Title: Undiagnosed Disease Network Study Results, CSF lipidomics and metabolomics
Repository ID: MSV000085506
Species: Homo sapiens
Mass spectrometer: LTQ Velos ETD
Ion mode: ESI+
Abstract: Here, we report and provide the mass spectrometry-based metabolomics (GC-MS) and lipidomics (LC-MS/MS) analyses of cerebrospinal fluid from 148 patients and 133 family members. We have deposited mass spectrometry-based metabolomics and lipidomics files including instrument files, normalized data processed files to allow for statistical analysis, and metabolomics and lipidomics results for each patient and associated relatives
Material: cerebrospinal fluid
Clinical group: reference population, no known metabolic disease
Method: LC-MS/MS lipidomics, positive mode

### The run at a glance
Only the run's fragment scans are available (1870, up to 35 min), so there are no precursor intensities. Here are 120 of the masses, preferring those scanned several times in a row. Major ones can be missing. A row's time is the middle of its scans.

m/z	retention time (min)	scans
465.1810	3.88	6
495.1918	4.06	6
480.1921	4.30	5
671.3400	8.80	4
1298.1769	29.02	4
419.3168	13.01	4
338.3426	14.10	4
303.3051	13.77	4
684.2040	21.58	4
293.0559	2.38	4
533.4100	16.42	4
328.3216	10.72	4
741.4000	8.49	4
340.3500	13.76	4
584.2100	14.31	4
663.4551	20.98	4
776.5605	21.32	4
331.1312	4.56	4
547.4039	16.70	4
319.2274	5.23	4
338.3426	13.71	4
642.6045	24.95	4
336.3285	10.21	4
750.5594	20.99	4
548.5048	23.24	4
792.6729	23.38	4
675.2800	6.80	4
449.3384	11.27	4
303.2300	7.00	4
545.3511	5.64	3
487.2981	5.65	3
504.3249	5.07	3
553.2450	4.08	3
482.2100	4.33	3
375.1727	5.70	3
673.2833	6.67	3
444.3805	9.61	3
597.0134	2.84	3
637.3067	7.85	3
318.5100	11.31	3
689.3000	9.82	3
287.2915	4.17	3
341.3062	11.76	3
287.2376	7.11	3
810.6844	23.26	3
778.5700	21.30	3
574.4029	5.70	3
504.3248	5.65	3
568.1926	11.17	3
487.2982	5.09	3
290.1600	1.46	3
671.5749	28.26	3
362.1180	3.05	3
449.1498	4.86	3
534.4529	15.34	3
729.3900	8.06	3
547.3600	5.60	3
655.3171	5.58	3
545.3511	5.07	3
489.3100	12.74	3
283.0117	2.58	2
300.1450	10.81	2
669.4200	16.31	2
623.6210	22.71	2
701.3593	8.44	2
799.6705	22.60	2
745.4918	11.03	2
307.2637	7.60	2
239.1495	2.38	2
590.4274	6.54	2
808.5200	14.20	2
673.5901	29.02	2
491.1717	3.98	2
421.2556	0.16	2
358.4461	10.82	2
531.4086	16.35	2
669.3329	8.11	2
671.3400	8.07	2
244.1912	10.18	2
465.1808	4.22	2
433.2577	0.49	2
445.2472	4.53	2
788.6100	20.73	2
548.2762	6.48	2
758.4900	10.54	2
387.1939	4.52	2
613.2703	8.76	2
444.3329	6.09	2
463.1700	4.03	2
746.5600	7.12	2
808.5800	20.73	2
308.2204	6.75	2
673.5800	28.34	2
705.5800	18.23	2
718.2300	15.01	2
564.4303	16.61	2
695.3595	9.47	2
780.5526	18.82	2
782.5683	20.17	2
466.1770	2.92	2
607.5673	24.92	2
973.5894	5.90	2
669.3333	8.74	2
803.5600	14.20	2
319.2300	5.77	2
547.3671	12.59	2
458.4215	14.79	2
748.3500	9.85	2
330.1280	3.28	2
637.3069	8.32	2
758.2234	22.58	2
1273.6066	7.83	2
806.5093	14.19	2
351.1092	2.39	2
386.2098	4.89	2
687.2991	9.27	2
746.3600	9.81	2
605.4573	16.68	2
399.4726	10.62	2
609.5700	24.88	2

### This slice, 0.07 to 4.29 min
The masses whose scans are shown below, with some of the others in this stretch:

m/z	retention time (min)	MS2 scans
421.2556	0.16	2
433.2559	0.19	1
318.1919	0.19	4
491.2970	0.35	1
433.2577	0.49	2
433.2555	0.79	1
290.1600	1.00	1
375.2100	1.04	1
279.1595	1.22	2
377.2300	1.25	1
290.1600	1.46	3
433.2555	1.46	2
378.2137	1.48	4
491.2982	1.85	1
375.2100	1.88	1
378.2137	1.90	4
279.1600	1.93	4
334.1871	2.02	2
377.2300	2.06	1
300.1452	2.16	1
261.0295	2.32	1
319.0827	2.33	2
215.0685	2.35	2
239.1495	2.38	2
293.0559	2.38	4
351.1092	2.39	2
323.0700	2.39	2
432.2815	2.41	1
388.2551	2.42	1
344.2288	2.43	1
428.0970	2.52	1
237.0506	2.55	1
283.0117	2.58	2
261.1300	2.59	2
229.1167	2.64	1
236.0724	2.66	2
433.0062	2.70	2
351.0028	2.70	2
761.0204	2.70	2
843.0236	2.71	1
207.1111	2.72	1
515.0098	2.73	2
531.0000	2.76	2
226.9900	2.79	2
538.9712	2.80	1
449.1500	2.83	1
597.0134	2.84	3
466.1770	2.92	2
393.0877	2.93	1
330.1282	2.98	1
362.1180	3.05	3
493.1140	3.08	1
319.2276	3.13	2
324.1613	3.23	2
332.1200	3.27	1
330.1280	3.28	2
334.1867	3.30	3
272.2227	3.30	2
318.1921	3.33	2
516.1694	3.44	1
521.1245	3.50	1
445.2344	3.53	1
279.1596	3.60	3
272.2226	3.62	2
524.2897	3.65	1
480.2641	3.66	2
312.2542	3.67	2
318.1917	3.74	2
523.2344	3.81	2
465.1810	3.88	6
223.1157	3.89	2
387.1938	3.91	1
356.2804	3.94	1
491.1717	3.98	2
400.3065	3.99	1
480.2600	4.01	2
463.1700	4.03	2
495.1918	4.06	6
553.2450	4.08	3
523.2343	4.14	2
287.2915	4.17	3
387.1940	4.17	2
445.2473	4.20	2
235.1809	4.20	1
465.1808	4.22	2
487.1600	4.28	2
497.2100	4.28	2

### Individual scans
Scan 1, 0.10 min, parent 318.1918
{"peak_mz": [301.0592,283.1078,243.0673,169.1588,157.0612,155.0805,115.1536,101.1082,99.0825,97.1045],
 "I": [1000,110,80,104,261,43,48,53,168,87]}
Composition C15H28NO6+; not identified further. A better scan would help confirm this. Much of the strong signal is not assigned to this ion.

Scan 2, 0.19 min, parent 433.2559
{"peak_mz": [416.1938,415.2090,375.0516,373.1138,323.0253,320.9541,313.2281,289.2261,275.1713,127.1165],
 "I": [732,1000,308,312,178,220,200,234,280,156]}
No confident match or formula.

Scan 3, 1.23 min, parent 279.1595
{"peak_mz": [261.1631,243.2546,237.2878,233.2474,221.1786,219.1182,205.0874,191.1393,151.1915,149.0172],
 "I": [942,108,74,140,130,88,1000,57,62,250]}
Best ion formula, uncertain: C16H23O4+. A better scan would help confirm this.

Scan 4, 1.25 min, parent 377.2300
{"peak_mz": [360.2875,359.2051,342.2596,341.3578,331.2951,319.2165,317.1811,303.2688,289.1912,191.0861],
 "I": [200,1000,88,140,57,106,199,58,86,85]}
Best ion formula, uncertain: C20H34NaO5+. A better scan would help confirm this. Much of the strong signal is not assigned to this ion.

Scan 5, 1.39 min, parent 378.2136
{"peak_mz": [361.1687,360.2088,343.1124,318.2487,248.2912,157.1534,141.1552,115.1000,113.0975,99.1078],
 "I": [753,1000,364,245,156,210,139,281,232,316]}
Best ion formula, uncertain: C17H32NO8+. A better scan would help confirm this. Much of the strong signal is not assigned to this ion.

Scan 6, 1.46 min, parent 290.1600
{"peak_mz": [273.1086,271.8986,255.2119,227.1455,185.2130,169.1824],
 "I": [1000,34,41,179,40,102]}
Composition C13H24NO6+; not identified further. A better scan would help confirm this. Much of the strong signal is not assigned to this ion.

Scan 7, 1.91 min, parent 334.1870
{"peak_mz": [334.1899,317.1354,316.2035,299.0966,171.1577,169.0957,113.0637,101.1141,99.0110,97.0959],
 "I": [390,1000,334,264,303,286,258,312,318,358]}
Composition C15H28NO7+; not identified further. A better scan would help confirm this. Much of the strong signal is not assigned to this ion.

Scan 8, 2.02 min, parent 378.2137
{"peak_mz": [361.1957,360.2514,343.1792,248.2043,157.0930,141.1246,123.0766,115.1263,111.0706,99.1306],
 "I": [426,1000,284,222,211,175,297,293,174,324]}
Best ion formula, uncertain: C17H32NO8+. A better scan would help confirm this.

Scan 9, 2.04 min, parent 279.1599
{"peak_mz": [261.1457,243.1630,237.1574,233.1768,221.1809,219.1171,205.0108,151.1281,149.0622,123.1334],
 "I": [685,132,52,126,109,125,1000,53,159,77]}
Best ion formula, uncertain: C16H23O4+. Much of the strong signal is not assigned to this ion.

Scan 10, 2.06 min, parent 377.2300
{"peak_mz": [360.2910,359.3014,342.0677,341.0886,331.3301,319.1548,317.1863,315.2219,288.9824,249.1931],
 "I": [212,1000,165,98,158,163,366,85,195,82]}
Best ion formula, uncertain: C20H34NaO5+. A better scan would help confirm this.

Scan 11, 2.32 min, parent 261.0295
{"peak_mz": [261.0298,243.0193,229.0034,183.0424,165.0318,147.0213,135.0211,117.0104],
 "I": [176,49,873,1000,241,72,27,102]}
Reads as metal adduct ion.

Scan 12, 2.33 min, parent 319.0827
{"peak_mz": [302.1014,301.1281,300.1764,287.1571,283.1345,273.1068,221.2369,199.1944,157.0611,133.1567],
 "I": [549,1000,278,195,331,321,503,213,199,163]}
Small ions: 157.0611 C6H9N2O3+.

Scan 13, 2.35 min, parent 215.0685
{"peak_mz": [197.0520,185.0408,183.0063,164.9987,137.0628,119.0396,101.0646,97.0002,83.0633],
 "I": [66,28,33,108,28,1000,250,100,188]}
Best ion formula, uncertain: C11H12NaO3+. A better scan would help confirm this. Much of the strong signal is not assigned to this ion.

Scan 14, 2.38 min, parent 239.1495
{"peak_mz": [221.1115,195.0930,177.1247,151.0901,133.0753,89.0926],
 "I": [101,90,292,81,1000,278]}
Composition C10H23O6+; not identified further. A better scan would help confirm this. Much of the strong signal is not assigned to this ion.

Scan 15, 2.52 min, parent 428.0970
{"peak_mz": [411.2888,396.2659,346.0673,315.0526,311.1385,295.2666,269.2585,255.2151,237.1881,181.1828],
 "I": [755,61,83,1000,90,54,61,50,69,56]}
Best ion formula, uncertain: C21H23BrN3O2+. A better scan would help confirm this. Much of the strong signal is not assigned to this ion.

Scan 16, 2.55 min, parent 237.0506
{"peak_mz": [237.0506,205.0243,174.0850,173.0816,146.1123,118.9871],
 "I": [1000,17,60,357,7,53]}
Best ion formula, uncertain: C6H15NaO6P+.

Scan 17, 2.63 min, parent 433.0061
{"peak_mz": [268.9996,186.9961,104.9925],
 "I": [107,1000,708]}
Reads as salt cluster ion (C10H15O10Na6+).

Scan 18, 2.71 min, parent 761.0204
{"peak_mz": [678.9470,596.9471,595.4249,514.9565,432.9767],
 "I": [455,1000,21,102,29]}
Reads as salt cluster ion (C18H27O18Na10+). A better scan would help confirm this.

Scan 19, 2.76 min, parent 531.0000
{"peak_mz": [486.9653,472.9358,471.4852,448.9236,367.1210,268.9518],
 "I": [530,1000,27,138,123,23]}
Reads as inorganic or metal-containing ion.

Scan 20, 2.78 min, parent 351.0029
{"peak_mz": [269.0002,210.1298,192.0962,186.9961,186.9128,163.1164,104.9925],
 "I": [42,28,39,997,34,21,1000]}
Reads as salt cluster ion (C8H12O8Na5+).

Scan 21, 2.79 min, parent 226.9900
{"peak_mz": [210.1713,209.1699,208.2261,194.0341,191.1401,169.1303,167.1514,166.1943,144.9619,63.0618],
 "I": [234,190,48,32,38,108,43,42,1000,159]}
Reads as inorganic or metal-containing ion. A better scan would help confirm this.

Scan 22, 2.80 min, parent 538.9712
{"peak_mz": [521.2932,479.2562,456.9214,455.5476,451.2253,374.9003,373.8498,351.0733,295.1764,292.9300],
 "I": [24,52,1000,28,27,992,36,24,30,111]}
Reads as inorganic or metal-containing ion. A better scan would help confirm this.

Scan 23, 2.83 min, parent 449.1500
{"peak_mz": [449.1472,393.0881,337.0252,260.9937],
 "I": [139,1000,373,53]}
Losses from the precursor: C4H8 to 393.0881. Candidate ion formulas, none certain: C20H25N4O6S+, score 0.35.

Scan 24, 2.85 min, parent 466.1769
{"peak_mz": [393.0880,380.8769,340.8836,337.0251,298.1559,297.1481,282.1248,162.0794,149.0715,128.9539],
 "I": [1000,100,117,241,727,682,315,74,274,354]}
Candidate ion formulas, none certain: C28H24N3O4+, score 0.70. The first would be C28H23N3O4 as [M+H]+. Under C28H24N3O4+: peaks explained: 393.0880 C24H13N2O4+, 282.1248 C16H16N3O2+, 149.0715 C8H9N2O+.

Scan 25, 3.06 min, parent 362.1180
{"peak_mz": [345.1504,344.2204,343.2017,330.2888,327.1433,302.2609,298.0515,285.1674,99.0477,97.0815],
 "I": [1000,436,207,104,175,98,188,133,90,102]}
Composition C17H20N3O4S+; not identified further. A better scan would help confirm this.

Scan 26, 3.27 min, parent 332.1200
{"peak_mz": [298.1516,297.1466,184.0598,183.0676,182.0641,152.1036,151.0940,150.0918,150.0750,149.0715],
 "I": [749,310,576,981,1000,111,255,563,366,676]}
Unknown.

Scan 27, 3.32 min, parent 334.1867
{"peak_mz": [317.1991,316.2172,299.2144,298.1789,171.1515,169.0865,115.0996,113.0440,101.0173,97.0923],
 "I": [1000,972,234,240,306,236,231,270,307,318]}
Composition C15H28NO7+; not identified further. A better scan would help confirm this.

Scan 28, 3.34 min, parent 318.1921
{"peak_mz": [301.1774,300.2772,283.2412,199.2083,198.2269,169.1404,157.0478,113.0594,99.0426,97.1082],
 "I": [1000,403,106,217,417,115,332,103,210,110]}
Composition C15H28NO6+; not identified further. A better scan would help confirm this.

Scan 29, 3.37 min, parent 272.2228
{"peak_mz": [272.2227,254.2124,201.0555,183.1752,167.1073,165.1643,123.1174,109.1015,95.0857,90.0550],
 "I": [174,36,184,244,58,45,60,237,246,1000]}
Likely 2-(dodecanoylamino)propanoic acid, CCCCCCCCCCCC(=O)NC(C)C(=O)O or a close isomer (C15H29NO3, [M+H]+). Class: Carboxylic acids and derivatives.
Chance of each structure for C15H29NO3 [M+H]+:
- 2-(dodecanoylamino)propanoic acid, CCCCCCCCCCCC(=O)NC(C)C(=O)O: 39%
- N-Dodecanoyl-N-methylglycine, CCCCCCCCCCCC(=O)N(C)CC(=O)O: 17%
- other: 44%
Annotated peaks:
- 272.2227: precursor
- 183.1752: C12H23O+
- 165.1643: C12H21+
- 123.1174: C9H15+
- 109.1015: C8H13+
- 95.0857: C7H11+
- 90.0550: C3H8NO2+

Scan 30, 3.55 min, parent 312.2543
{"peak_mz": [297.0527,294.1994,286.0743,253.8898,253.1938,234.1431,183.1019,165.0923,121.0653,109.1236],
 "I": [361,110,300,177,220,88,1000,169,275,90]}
Best ion formula, uncertain: C18H34NO3+.

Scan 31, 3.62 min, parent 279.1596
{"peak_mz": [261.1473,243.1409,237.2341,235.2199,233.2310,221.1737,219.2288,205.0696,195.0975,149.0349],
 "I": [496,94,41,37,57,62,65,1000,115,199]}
Composition C16H23O4+; not identified further. A better scan would help confirm this. Much of the strong signal is not assigned to this ion.

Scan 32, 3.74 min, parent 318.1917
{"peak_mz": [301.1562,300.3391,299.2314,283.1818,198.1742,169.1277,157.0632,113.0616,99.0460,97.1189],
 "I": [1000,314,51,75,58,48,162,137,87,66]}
Composition C15H28NO6+; not identified further. A better scan would help confirm this.

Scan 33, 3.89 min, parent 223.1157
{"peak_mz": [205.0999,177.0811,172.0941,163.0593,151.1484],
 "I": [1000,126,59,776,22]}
Composition C13H19OS+; not identified further. A better scan would help confirm this. Much of the strong signal is not assigned to this ion.

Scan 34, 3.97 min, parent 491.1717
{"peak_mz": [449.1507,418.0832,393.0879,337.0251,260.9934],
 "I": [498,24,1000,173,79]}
Unknown.

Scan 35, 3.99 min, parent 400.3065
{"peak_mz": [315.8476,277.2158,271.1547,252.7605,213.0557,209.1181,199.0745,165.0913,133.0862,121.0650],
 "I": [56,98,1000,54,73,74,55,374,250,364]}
Tentatively Triton X-45(n=4), CC(C)(C)CC(C)(C)c1ccc(OCCOCCOCCOCCO)cc1 or a related isomer (C22H38O5, [M+NH4]+).
Chance of each structure for C22H38O5 [M+NH4]+:
- Triton X-45(n=4), CC(C)(C)CC(C)(C)c1ccc(OCCOCCOCCOCCO)cc1: 42%
- CCCCCC(C)(C)c1ccc(OCCOCCOCCOCCO)cc1: 4%
- other: 54%
Annotated peaks:
- 271.1547: C14H23O5+
- 209.1181: C12H17O3+
- 165.0913: C10H13O2+
- 121.0650: C8H9O+

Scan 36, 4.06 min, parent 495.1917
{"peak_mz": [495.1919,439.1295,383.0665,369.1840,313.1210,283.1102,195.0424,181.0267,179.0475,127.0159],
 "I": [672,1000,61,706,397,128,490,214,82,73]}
Losses from the precursor: C4H8 to 439.1295. Candidate ion formulas, none certain: C21H37O9P2+, score 0.82. The first would be C21H36O9P2 as [M+H]+. Under C21H37O9P2+: peaks explained: 439.1295 C17H29O9P2+, 383.0665 C13H21O9P2+, 369.1840 C19H30O5P+, 313.1210 C15H22O5P+, 283.1102 C14H20O4P+, 195.0424 C6H12O5P+, 181.0267 C5H10O5P+, 179.0475 C6H12O4P+, 127.0159 C2H8O4P+.

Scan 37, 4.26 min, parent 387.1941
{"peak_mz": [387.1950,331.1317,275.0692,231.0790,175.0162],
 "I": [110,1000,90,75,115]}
Losses from the precursor: C4H8 to 331.1317. Candidate ion formulas, none certain: C19H32O6P+, score 0.46.

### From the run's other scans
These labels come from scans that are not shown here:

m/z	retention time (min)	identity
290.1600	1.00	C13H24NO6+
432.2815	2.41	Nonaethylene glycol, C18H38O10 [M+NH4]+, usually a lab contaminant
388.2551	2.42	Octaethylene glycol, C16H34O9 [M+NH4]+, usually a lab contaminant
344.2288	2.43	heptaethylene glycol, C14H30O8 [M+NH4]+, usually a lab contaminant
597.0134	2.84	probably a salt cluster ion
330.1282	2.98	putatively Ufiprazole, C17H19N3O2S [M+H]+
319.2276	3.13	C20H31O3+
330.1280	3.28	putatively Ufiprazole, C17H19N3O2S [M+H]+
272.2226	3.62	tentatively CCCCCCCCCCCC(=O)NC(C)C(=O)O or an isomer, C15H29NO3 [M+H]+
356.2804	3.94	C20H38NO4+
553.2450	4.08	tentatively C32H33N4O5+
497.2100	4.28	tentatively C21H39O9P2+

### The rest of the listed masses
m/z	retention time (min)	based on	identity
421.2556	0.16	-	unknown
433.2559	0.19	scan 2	unknown
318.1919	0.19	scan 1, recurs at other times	probably C15H28NO6+ (the spectrum may be mixed) (perhaps background, or a peak's tail)
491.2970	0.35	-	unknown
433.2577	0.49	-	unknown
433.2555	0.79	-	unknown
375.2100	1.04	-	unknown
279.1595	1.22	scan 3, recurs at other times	tentatively C16H23O4+ (perhaps background, or a peak's tail)
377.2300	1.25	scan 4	tentatively C20H34NaO5+ (the spectrum may be mixed)
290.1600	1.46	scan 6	probably C13H24NO6+ (the spectrum may be mixed)
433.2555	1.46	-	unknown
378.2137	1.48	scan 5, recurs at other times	tentatively C17H32NO8+ (the spectrum may be mixed) (perhaps background, or a peak's tail)
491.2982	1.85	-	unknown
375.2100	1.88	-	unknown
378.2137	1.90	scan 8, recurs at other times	tentatively C17H32NO8+ (perhaps background, or a peak's tail)
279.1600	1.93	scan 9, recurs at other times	tentatively C16H23O4+ (the spectrum may be mixed) (perhaps background, or a peak's tail)
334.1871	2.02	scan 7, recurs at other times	probably C15H28NO7+ (the spectrum may be mixed) (perhaps background, or a peak's tail)
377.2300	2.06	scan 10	tentatively C20H34NaO5+
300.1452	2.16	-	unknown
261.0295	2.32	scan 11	probably a metal adduct ion
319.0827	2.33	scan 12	unknown
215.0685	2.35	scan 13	tentatively C11H12NaO3+ (the spectrum may be mixed)
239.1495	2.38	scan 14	probably C10H23O6+ (the spectrum may be mixed)
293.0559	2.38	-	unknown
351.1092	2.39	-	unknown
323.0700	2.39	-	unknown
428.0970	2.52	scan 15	tentatively C21H23BrN3O2+ (the spectrum may be mixed)
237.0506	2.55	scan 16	tentatively C6H15NaO6P+
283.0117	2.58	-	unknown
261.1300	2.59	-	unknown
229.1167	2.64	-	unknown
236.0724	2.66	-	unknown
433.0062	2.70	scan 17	probably a salt cluster ion
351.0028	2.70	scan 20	probably a salt cluster ion
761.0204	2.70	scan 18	probably a salt cluster ion
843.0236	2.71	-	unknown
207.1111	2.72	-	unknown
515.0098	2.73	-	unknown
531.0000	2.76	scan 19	probably an inorganic or metal-containing ion
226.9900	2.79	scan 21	probably an inorganic or metal-containing ion
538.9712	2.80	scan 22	probably an inorganic or metal-containing ion
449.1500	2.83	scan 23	unknown
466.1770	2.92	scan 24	unknown
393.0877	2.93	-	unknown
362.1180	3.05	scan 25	probably C17H20N3O4S+
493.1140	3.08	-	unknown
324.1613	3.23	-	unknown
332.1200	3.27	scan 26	unknown
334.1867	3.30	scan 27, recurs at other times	probably C15H28NO7+ (perhaps background, or a peak's tail)
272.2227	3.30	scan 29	likely 2-(dodecanoylamino)propanoic acid or an isomer, C15H29NO3 [M+H]+
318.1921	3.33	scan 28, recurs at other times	probably C15H28NO6+ (perhaps background, or a peak's tail)
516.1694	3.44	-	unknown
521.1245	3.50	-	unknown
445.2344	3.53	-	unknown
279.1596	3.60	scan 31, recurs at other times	probably C16H23O4+ (the spectrum may be mixed) (perhaps background, or a peak's tail)
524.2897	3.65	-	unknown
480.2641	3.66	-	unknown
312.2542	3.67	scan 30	tentatively C18H34NO3+
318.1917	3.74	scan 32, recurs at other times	probably C15H28NO6+ (perhaps background, or a peak's tail)
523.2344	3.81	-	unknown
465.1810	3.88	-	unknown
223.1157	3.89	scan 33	probably C13H19OS+ (the spectrum may be mixed)
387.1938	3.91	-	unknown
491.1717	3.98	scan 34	unknown
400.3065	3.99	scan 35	tentatively Triton X-45(n=4) or an isomer, C22H38O5 [M+NH4]+, usually a lab contaminant
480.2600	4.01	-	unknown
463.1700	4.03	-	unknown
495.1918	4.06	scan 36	unknown
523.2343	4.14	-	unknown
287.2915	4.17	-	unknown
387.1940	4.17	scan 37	unknown
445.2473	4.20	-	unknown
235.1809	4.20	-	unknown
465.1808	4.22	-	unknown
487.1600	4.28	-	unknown